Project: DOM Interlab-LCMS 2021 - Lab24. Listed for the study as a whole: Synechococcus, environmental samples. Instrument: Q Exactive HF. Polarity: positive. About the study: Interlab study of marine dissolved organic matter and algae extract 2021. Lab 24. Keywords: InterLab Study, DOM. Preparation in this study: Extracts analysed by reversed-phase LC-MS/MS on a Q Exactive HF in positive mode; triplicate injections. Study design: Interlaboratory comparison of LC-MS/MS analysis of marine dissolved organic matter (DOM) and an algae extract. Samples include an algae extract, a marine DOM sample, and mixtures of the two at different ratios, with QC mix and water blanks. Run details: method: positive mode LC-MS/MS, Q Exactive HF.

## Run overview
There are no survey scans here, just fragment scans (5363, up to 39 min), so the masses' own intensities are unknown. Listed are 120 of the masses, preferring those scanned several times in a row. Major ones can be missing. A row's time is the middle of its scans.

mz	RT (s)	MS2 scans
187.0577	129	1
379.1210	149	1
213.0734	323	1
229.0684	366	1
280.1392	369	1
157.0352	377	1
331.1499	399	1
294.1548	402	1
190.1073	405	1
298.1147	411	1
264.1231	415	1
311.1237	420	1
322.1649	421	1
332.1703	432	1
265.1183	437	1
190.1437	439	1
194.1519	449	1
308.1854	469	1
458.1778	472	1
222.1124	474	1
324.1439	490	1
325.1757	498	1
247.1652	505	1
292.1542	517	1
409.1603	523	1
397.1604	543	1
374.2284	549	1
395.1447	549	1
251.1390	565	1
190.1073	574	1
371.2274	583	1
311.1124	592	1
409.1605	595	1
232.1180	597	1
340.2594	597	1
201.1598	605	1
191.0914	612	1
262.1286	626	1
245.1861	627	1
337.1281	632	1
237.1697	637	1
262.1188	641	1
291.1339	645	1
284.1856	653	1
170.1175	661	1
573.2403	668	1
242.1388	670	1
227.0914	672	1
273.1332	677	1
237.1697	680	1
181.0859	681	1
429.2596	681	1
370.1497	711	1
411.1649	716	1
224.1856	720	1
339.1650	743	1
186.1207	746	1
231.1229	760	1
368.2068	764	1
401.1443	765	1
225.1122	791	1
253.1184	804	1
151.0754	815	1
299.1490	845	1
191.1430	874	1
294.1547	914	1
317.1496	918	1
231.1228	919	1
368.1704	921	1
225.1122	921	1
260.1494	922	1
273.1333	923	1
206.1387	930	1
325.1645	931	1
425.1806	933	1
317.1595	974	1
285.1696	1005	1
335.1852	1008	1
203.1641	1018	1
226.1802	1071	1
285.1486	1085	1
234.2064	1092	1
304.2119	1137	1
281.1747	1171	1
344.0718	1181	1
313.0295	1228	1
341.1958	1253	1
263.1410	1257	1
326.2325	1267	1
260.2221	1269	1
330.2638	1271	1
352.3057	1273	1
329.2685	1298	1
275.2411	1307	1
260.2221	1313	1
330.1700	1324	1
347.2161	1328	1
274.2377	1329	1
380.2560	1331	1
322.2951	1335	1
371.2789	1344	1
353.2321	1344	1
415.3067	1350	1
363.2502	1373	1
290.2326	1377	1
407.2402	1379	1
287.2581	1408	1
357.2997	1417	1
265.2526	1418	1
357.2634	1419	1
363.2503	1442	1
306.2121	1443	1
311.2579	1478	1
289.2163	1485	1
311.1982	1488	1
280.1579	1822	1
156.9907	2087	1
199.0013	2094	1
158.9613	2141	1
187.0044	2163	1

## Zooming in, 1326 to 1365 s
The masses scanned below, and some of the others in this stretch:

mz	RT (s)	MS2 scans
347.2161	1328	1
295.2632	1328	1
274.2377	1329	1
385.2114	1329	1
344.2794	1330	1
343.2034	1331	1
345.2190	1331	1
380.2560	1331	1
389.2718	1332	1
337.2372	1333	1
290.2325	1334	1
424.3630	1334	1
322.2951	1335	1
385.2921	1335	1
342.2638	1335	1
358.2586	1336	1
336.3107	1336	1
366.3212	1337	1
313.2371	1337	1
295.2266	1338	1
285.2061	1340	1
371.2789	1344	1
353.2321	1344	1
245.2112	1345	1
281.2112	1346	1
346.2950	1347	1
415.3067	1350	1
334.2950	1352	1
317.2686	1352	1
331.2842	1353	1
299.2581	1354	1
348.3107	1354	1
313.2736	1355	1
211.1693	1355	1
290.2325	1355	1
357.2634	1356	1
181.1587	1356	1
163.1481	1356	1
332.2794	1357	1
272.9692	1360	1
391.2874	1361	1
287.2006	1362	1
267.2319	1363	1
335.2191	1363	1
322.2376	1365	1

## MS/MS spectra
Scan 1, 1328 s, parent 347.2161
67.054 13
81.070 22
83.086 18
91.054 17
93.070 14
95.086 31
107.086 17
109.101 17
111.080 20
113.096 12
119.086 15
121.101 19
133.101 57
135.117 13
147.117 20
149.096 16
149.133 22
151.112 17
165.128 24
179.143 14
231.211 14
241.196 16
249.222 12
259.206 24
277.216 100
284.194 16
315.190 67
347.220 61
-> Losses from the precursor: CH4O to 315.190. Fragments with one fitting formula: 165.128 C11H17O+, 151.112 C10H15O+, 149.133 C11H17+, 149.096 C10H13O+, 147.117 C11H15+, 135.117 C10H15+, 133.101 C10H13+, 121.101 C9H13+, 119.086 C9H11+, 113.096 C7H13O+, 111.080 C7H11O+, 109.101 C8H13+, 107.086 C8H11+, 95.086 C7H11+, 93.070 C7H9+, 91.054 C7H7+, 83.086 C6H11+, 81.070 C6H9+, 67.054 C5H7+. No formula scored well. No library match.

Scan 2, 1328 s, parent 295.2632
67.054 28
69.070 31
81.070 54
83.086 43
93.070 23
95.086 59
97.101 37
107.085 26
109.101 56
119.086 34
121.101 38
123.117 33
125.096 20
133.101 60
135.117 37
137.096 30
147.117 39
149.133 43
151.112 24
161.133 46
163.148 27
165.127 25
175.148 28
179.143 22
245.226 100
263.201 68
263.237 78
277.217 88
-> Tentatively the lipid FA 18:1;O methyl ester (C19H36O3, [M+H-H2O]+). (p = 0.64).
Annotated peaks:
67.054 C5H7+
69.070 C5H9+
81.070 C6H9+
83.086 C6H11+
93.070 C7H9+
95.086 C7H11+
97.101 C7H13+
107.085 C8H11+
109.101 C8H13+
119.086 C9H11+
121.101 C9H13+
123.117 C9H15+
125.096 C8H13O+
133.101 C10H13+
135.117 C10H15+
137.096 C9H13O+
147.117 C11H15+
149.133 C11H17+
151.112 C10H15O+
161.133 C12H17+
163.148 C12H19+
165.127 C11H17O+
179.143 C12H19O+
245.226 C18H29+
263.237 C18H31O+

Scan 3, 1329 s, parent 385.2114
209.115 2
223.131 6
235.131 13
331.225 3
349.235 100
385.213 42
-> Likely formula C19H35ClO4 ([M+Na]+, ion C19H35ClNaO4+). (p = 0.86).
Annotated peaks:
223.131 C11H20NaO3+
235.131 C12H20NaO3+
349.235 C19H34NaO4+
385.213 C19H35ClNaO4+ precursor

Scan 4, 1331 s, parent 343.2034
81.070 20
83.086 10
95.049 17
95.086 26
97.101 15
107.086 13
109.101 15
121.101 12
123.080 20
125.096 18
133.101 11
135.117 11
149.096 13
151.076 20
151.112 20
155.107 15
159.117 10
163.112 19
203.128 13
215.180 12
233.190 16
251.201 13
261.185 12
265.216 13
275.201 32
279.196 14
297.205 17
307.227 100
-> Losses from the precursor: HCl to 307.227. Fragments with one fitting formula: 163.112 C11H15O+, 159.117 C12H15+, 155.107 C9H15O2+, 151.112 C10H15O+, 151.076 C9H11O2+, 149.096 C10H13O+, 135.117 C10H15+, 133.101 C10H13+, 125.096 C8H13O+, 123.080 C8H11O+, 121.101 C9H13+, 109.101 C8H13+, 107.086 C8H11+, 97.101 C7H13+, 95.086 C7H11+, 95.049 C6H7O+, 83.086 C6H11+, 81.070 C6H9+. No formula scored well. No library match.

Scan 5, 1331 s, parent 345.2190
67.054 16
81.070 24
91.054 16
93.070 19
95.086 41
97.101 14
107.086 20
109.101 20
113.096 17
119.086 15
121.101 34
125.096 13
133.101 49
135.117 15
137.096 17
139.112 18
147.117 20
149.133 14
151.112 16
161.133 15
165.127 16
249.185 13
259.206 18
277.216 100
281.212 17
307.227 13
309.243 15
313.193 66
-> Losses from the precursor: CH4O to 313.193, HCl to 309.243. Fragments with one fitting formula: 165.127 C11H17O+, 161.133 C12H17+, 151.112 C10H15O+, 149.133 C11H17+, 147.117 C11H15+, 139.112 C9H15O+, 137.096 C9H13O+, 135.117 C10H15+, 133.101 C10H13+, 125.096 C8H13O+, 121.101 C9H13+, 119.086 C9H11+, 113.096 C7H13O+, 109.101 C8H13+, 107.086 C8H11+, 97.101 C7H13+, 95.086 C7H11+, 93.070 C7H9+, 91.054 C7H7+, 81.070 C6H9+, 67.054 C5H7+. Candidate ion formulas, none certain: C18H34O4P+, score 0.21; C20H34KO2+, score 0.12. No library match.

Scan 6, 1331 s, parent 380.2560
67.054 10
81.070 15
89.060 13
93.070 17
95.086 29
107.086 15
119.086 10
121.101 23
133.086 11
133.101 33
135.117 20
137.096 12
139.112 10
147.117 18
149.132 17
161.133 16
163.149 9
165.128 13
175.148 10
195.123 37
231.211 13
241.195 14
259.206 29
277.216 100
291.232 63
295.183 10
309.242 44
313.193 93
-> Comes out with scan 3, and the two masses fit one molecule, C19H35ClO4, as [M+Na]+ there and [M+NH4]+ here. Going by this scan only: Fragments with one fitting formula: 165.128 C11H17O+, 163.149 C12H19+, 161.133 C12H17+, 149.132 C11H17+, 147.117 C11H15+, 139.112 C9H15O+, 137.096 C9H13O+, 135.117 C10H15+, 133.101 C10H13+, 133.086 C6H13O3+, 121.101 C9H13+, 119.086 C9H11+, 107.086 C8H11+, 95.086 C7H11+, 93.070 C7H9+, 89.060 C4H9O2+, 81.070 C6H9+, 67.054 C5H7+. Candidate ion formulas, none certain: C18H39NO5P+, score 0.40. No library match.

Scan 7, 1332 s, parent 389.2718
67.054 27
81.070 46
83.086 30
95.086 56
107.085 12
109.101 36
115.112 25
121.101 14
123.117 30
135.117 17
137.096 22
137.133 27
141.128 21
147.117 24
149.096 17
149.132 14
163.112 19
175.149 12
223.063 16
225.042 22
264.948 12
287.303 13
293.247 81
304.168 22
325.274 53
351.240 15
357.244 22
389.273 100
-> Fragments with one fitting formula: 163.112 C11H15O+, 149.132 C11H17+, 149.096 C10H13O+, 147.117 C11H15+, 141.128 C9H17O+, 137.133 C10H17+, 137.096 C9H13O+, 135.117 C10H15+, 123.117 C9H15+, 121.101 C9H13+, 115.112 C7H15O+, 109.101 C8H13+, 107.085 C8H11+, 95.086 C7H11+, 83.086 C6H11+, 81.070 C6H9+, 67.054 C5H7+. No formula scored well. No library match.

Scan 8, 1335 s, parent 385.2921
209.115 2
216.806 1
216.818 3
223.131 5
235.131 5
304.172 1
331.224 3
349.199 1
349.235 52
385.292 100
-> Tentative composition C20H42NaO5+. This ion alone may not settle the call.

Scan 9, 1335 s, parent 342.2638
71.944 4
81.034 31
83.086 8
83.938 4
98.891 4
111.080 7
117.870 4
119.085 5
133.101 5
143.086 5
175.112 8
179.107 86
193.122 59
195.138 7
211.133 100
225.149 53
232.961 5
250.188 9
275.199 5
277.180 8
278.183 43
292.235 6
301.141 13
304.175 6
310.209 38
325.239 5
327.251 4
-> Fragments with one fitting formula: 119.085 C9H11+, 111.080 C7H11O+, 83.086 C6H11+, 81.034 C5H5O+. Candidate ion formulas, none certain: C19H36NO4+, score 0.40. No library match.

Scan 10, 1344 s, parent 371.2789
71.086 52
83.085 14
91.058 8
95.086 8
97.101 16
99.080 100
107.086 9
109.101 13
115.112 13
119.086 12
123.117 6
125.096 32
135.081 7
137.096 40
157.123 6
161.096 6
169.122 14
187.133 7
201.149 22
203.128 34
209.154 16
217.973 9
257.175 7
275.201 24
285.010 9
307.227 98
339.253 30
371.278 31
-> Likely formula C21H38O5 ([M+H]+, ion C21H39O5+). (p = 0.88).
Annotated peaks:
71.086 C5H11+
83.085 C6H11+
95.086 C7H11+
97.101 C7H13+
99.080 C6H11O+
107.086 C8H11+
109.101 C8H13+
115.112 C7H15O+
119.086 C9H11+
123.117 C9H15+
125.096 C8H13O+
135.081 C9H11O+
137.096 C9H13O+
157.123 C9H17O2+
161.096 C11H13O+
169.122 C10H17O2+
187.133 C10H19O3+
201.149 C11H21O3+
203.128 C10H19O4+
209.154 C13H21O2+
257.175 C14H25O4+
275.201 C18H27O2+
307.227 C19H31O3+
339.253 C20H35O4+
371.278 C21H39O5+ precursor

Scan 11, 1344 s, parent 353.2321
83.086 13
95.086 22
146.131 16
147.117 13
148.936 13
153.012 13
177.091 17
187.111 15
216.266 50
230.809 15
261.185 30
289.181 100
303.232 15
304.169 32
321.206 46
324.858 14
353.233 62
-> Tentative composition C20H33O5+. (p = 0.63).
Annotated peaks:
83.086 C6H11+
95.086 C7H11+
147.117 C11H15+
177.091 C11H13O2+
261.185 C17H25O2+
289.181 C18H25O3+
321.206 C19H29O4+
353.233 C20H33O5+ precursor

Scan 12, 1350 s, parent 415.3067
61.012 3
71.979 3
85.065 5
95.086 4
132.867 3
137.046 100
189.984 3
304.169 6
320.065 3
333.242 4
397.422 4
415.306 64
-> Fragments with one fitting formula: 137.046 C5H5N4O+, 85.065 C5H9O+. Candidate ion formulas, none certain: C24H39N4O2+, score 0.29. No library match.

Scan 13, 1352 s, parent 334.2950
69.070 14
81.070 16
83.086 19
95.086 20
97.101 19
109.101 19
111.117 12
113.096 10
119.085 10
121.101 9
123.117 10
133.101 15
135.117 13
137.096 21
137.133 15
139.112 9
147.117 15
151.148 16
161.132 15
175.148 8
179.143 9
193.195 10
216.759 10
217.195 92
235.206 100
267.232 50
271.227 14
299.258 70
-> Tentatively methyl 10-hydroxy-9-methoxyhexadecanoate, CCCCCCC(O)C(CCCCCCCC(=O)OC)OC or a related isomer (C18H36O4, [M+NH4]+). (p = 0.51).
Candidates for C18H36O4 [M+NH4]+, with the chance of each:
0.27 methyl 10-hydroxy-9-methoxyhexadecanoate, CCCCCCC(O)C(CCCCCCCC(=O)OC)OC
0.73 none of these
Annotated peaks:
69.070 C5H9+
81.070 C6H9+
83.086 C6H11+
95.086 C7H11+
97.101 C7H13+
109.101 C8H13+
111.117 C8H15+
113.096 C7H13O+
119.085 C9H11+
121.101 C9H13+
123.117 C9H15+
133.101 C10H13+
135.117 C10H15+
137.096 C9H13O+
137.133 C10H17+
139.112 C9H15O+
147.117 C11H15+
151.148 C11H19+
161.132 C12H17+
175.148 C13H19+
179.143 C12H19O+
217.195 C16H25+
235.206 C16H27O+
267.232 C17H31O2+
271.227 C16H31O3+
299.258 C18H35O3+

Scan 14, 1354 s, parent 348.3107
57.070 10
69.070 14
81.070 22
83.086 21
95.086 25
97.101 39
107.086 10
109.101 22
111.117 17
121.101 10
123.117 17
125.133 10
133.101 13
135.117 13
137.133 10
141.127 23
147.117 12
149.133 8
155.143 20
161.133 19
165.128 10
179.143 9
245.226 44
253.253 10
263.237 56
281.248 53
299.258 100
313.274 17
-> Likely formula C19H38O4 ([M+NH4]+, ion C19H42NO4+). (p = 0.99).
Candidates for C19H38O4 [M+NH4]+, with the chance of each:
0.10 10-hydroxy-9-methoxyoctadecanoic acid, CCCCCCCCC(O)C(CCCCCCCC(=O)O)OC
0.06 9-hydroxy-10-methoxyoctadecanoic acid, CCCCCCCCC(OC)C(O)CCCCCCCC(=O)O
0.84 none of these
Annotated peaks:
57.070 C4H9+
69.070 C5H9+
81.070 C6H9+
83.086 C6H11+
95.086 C7H11+
97.101 C7H13+
107.086 C8H11+
109.101 C8H13+
111.117 C8H15+
121.101 C9H13+
123.117 C9H15+
125.133 C9H17+
133.101 C10H13+
135.117 C10H15+
137.133 C10H17+
141.127 C9H17O+
147.117 C11H15+
149.133 C11H17+
155.143 C10H19O+
161.133 C12H17+
165.128 C11H17O+
179.143 C12H19O+
245.226 C18H29+
253.253 C17H33O+
263.237 C18H31O+
281.248 C18H33O2+
299.258 C18H35O3+
313.274 C19H37O3+

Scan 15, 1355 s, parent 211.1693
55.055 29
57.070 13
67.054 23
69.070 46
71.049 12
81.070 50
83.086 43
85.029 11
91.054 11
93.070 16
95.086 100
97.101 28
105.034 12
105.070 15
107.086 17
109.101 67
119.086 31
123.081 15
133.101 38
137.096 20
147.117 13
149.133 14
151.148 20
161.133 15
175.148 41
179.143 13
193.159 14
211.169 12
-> Probably FA 13:1;O, C13H24O3, as [M+H-H2O]+. (p = 0.73).
Annotated peaks:
55.055 C4H7+
57.070 C4H9+
67.054 C5H7+
69.070 C5H9+
71.049 C4H7O+
81.070 C6H9+
83.086 C6H11+
85.029 C4H5O2+
91.054 C7H7+
93.070 C7H9+
95.086 C7H11+
97.101 C7H13+
105.070 C8H9+
107.086 C8H11+
109.101 C8H13+
123.081 C8H11O+
133.101 C10H13+
137.096 C9H13O+
147.117 C11H15+
149.133 C11H17+
151.148 C11H19+
161.133 C12H17+
175.148 C13H19+
179.143 C12H19O+
193.159 C13H21O+
211.169 C13H23O2+ precursor

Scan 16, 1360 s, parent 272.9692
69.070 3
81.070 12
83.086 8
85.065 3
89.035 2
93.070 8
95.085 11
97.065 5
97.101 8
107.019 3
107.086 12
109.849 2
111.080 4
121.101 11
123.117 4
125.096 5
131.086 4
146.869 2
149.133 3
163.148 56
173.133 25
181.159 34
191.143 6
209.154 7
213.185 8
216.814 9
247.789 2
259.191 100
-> No formula scored well. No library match.

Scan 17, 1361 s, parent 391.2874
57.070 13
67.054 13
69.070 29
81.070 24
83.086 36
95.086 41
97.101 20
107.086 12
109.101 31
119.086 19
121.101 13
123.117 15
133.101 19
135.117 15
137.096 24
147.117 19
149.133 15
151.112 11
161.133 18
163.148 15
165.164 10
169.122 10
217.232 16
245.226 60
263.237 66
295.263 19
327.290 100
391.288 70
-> Fragments with one fitting formula: 169.122 C10H17O2+, 165.164 C12H21+, 163.148 C12H19+, 161.133 C12H17+, 151.112 C10H15O+, 149.133 C11H17+, 147.117 C11H15+, 137.096 C9H13O+, 135.117 C10H15+, 133.101 C10H13+, 123.117 C9H15+, 121.101 C9H13+, 119.086 C9H11+, 109.101 C8H13+, 107.086 C8H11+, 97.101 C7H13+, 95.086 C7H11+, 83.086 C6H11+, 81.070 C6H9+, 69.070 C5H9+, 67.054 C5H7+, 57.070 C4H9+. Candidate ion formulas, none certain: C21H43O4S+, score 0.31. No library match.

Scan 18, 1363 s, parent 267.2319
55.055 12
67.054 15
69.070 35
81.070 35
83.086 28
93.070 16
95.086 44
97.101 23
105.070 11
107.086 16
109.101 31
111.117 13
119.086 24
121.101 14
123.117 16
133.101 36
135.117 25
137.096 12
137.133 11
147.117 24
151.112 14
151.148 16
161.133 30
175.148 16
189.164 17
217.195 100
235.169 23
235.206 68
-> Tentatively the lipid FA 16:1;O methyl ester (C17H32O3, [M+H-H2O]+). (p = 0.55).
Annotated peaks:
55.055 C4H7+
67.054 C5H7+
69.070 C5H9+
81.070 C6H9+
83.086 C6H11+
93.070 C7H9+
95.086 C7H11+
97.101 C7H13+
105.070 C8H9+
107.086 C8H11+
109.101 C8H13+
111.117 C8H15+
119.086 C9H11+
121.101 C9H13+
123.117 C9H15+
133.101 C10H13+
135.117 C10H15+
137.096 C9H13O+
137.133 C10H17+
151.112 C10H15O+
151.148 C11H19+
189.164 C14H21+
217.195 C16H25+
235.206 C16H27O+

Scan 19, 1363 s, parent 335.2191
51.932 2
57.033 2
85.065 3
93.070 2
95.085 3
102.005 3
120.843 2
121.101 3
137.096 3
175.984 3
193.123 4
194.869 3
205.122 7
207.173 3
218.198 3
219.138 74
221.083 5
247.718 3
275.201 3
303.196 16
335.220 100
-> The ion is C18H32NaO4+. This ion alone may not settle the call.

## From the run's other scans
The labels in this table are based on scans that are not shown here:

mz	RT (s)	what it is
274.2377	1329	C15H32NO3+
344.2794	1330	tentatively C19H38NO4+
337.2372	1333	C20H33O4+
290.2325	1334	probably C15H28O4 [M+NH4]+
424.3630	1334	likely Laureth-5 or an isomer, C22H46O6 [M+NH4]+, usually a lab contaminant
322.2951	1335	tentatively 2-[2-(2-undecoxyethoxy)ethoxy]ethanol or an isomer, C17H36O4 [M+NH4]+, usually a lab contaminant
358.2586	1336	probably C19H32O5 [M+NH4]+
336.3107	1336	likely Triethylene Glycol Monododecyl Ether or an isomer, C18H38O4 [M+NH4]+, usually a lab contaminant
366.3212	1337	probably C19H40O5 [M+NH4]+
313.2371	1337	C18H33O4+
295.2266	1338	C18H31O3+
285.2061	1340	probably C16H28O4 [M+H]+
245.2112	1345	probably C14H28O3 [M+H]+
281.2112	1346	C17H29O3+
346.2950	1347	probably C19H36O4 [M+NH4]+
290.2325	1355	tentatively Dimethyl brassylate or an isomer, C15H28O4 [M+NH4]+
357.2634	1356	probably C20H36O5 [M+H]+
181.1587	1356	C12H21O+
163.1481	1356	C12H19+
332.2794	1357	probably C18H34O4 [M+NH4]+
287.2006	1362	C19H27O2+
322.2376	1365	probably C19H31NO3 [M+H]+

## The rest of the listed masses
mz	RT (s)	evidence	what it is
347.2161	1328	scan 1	unlabelled
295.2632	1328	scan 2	tentatively FA 18:1;O methyl ester, C19H36O3 [M+H-H2O]+
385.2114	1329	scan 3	probably C19H35ClO4 [M+Na]+
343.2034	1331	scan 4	unlabelled
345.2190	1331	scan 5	unlabelled
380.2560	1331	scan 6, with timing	probably [M+NH4]+ of the molecule that gives 385.2114 (C19H35ClO4)
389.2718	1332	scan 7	unlabelled
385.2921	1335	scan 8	tentatively C20H42NaO5+
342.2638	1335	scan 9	unlabelled
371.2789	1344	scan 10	probably C21H38O5 [M+H]+
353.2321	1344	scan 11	tentatively C20H33O5+
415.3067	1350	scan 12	unlabelled
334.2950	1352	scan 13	tentatively methyl 10-hydroxy-9-methoxyhexadecanoate or an isomer, C18H36O4 [M+NH4]+
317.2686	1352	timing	probably [M+H]+ of the molecule that gives 334.2950 (tentatively methyl 10-hydroxy-9-methoxyhexadecanoate or an isomer)
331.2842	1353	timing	probably [M+H]+ of the molecule that gives 348.3107 (C19H38O4)
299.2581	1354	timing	probably [M+H-H2O]+ of the molecule that gives 334.2950 (tentatively methyl 10-hydroxy-9-methoxyhexadecanoate or an isomer)
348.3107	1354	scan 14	probably C19H38O4 [M+NH4]+
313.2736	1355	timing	probably [M+H-H2O]+ of the molecule that gives 348.3107 (C19H38O4)
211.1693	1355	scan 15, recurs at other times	likely FA 13:1;O, C13H24O3 [M+H-H2O]+ (perhaps background, or a peak's tail)
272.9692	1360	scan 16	unlabelled
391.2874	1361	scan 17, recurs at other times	unlabelled (perhaps background, or a peak's tail)
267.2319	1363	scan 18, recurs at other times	tentatively FA 16:1;O methyl ester, C17H32O3 [M+H-H2O]+ (perhaps background, or a peak's tail)
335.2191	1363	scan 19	probably C18H32NaO4+

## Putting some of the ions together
- At 1329 s, 2 masses probably come from one molecule, C19H35ClO4: 385.2114 [M+Na]+ and 380.2560 [M+NH4]+.
- At 1352 s, 3 masses probably come from one molecule, tentatively methyl 10-hydroxy-9-methoxyhexadecanoate or an isomer (C18H36O4): 334.2950 [M+NH4]+, 317.2686 [M+H]+ and 299.2581 [M+H-H2O]+.
- At 1354 s, 3 masses probably come from one molecule, C19H38O4: 348.3107 [M+NH4]+, 331.2842 [M+H]+ and 313.2736 [M+H-H2O]+.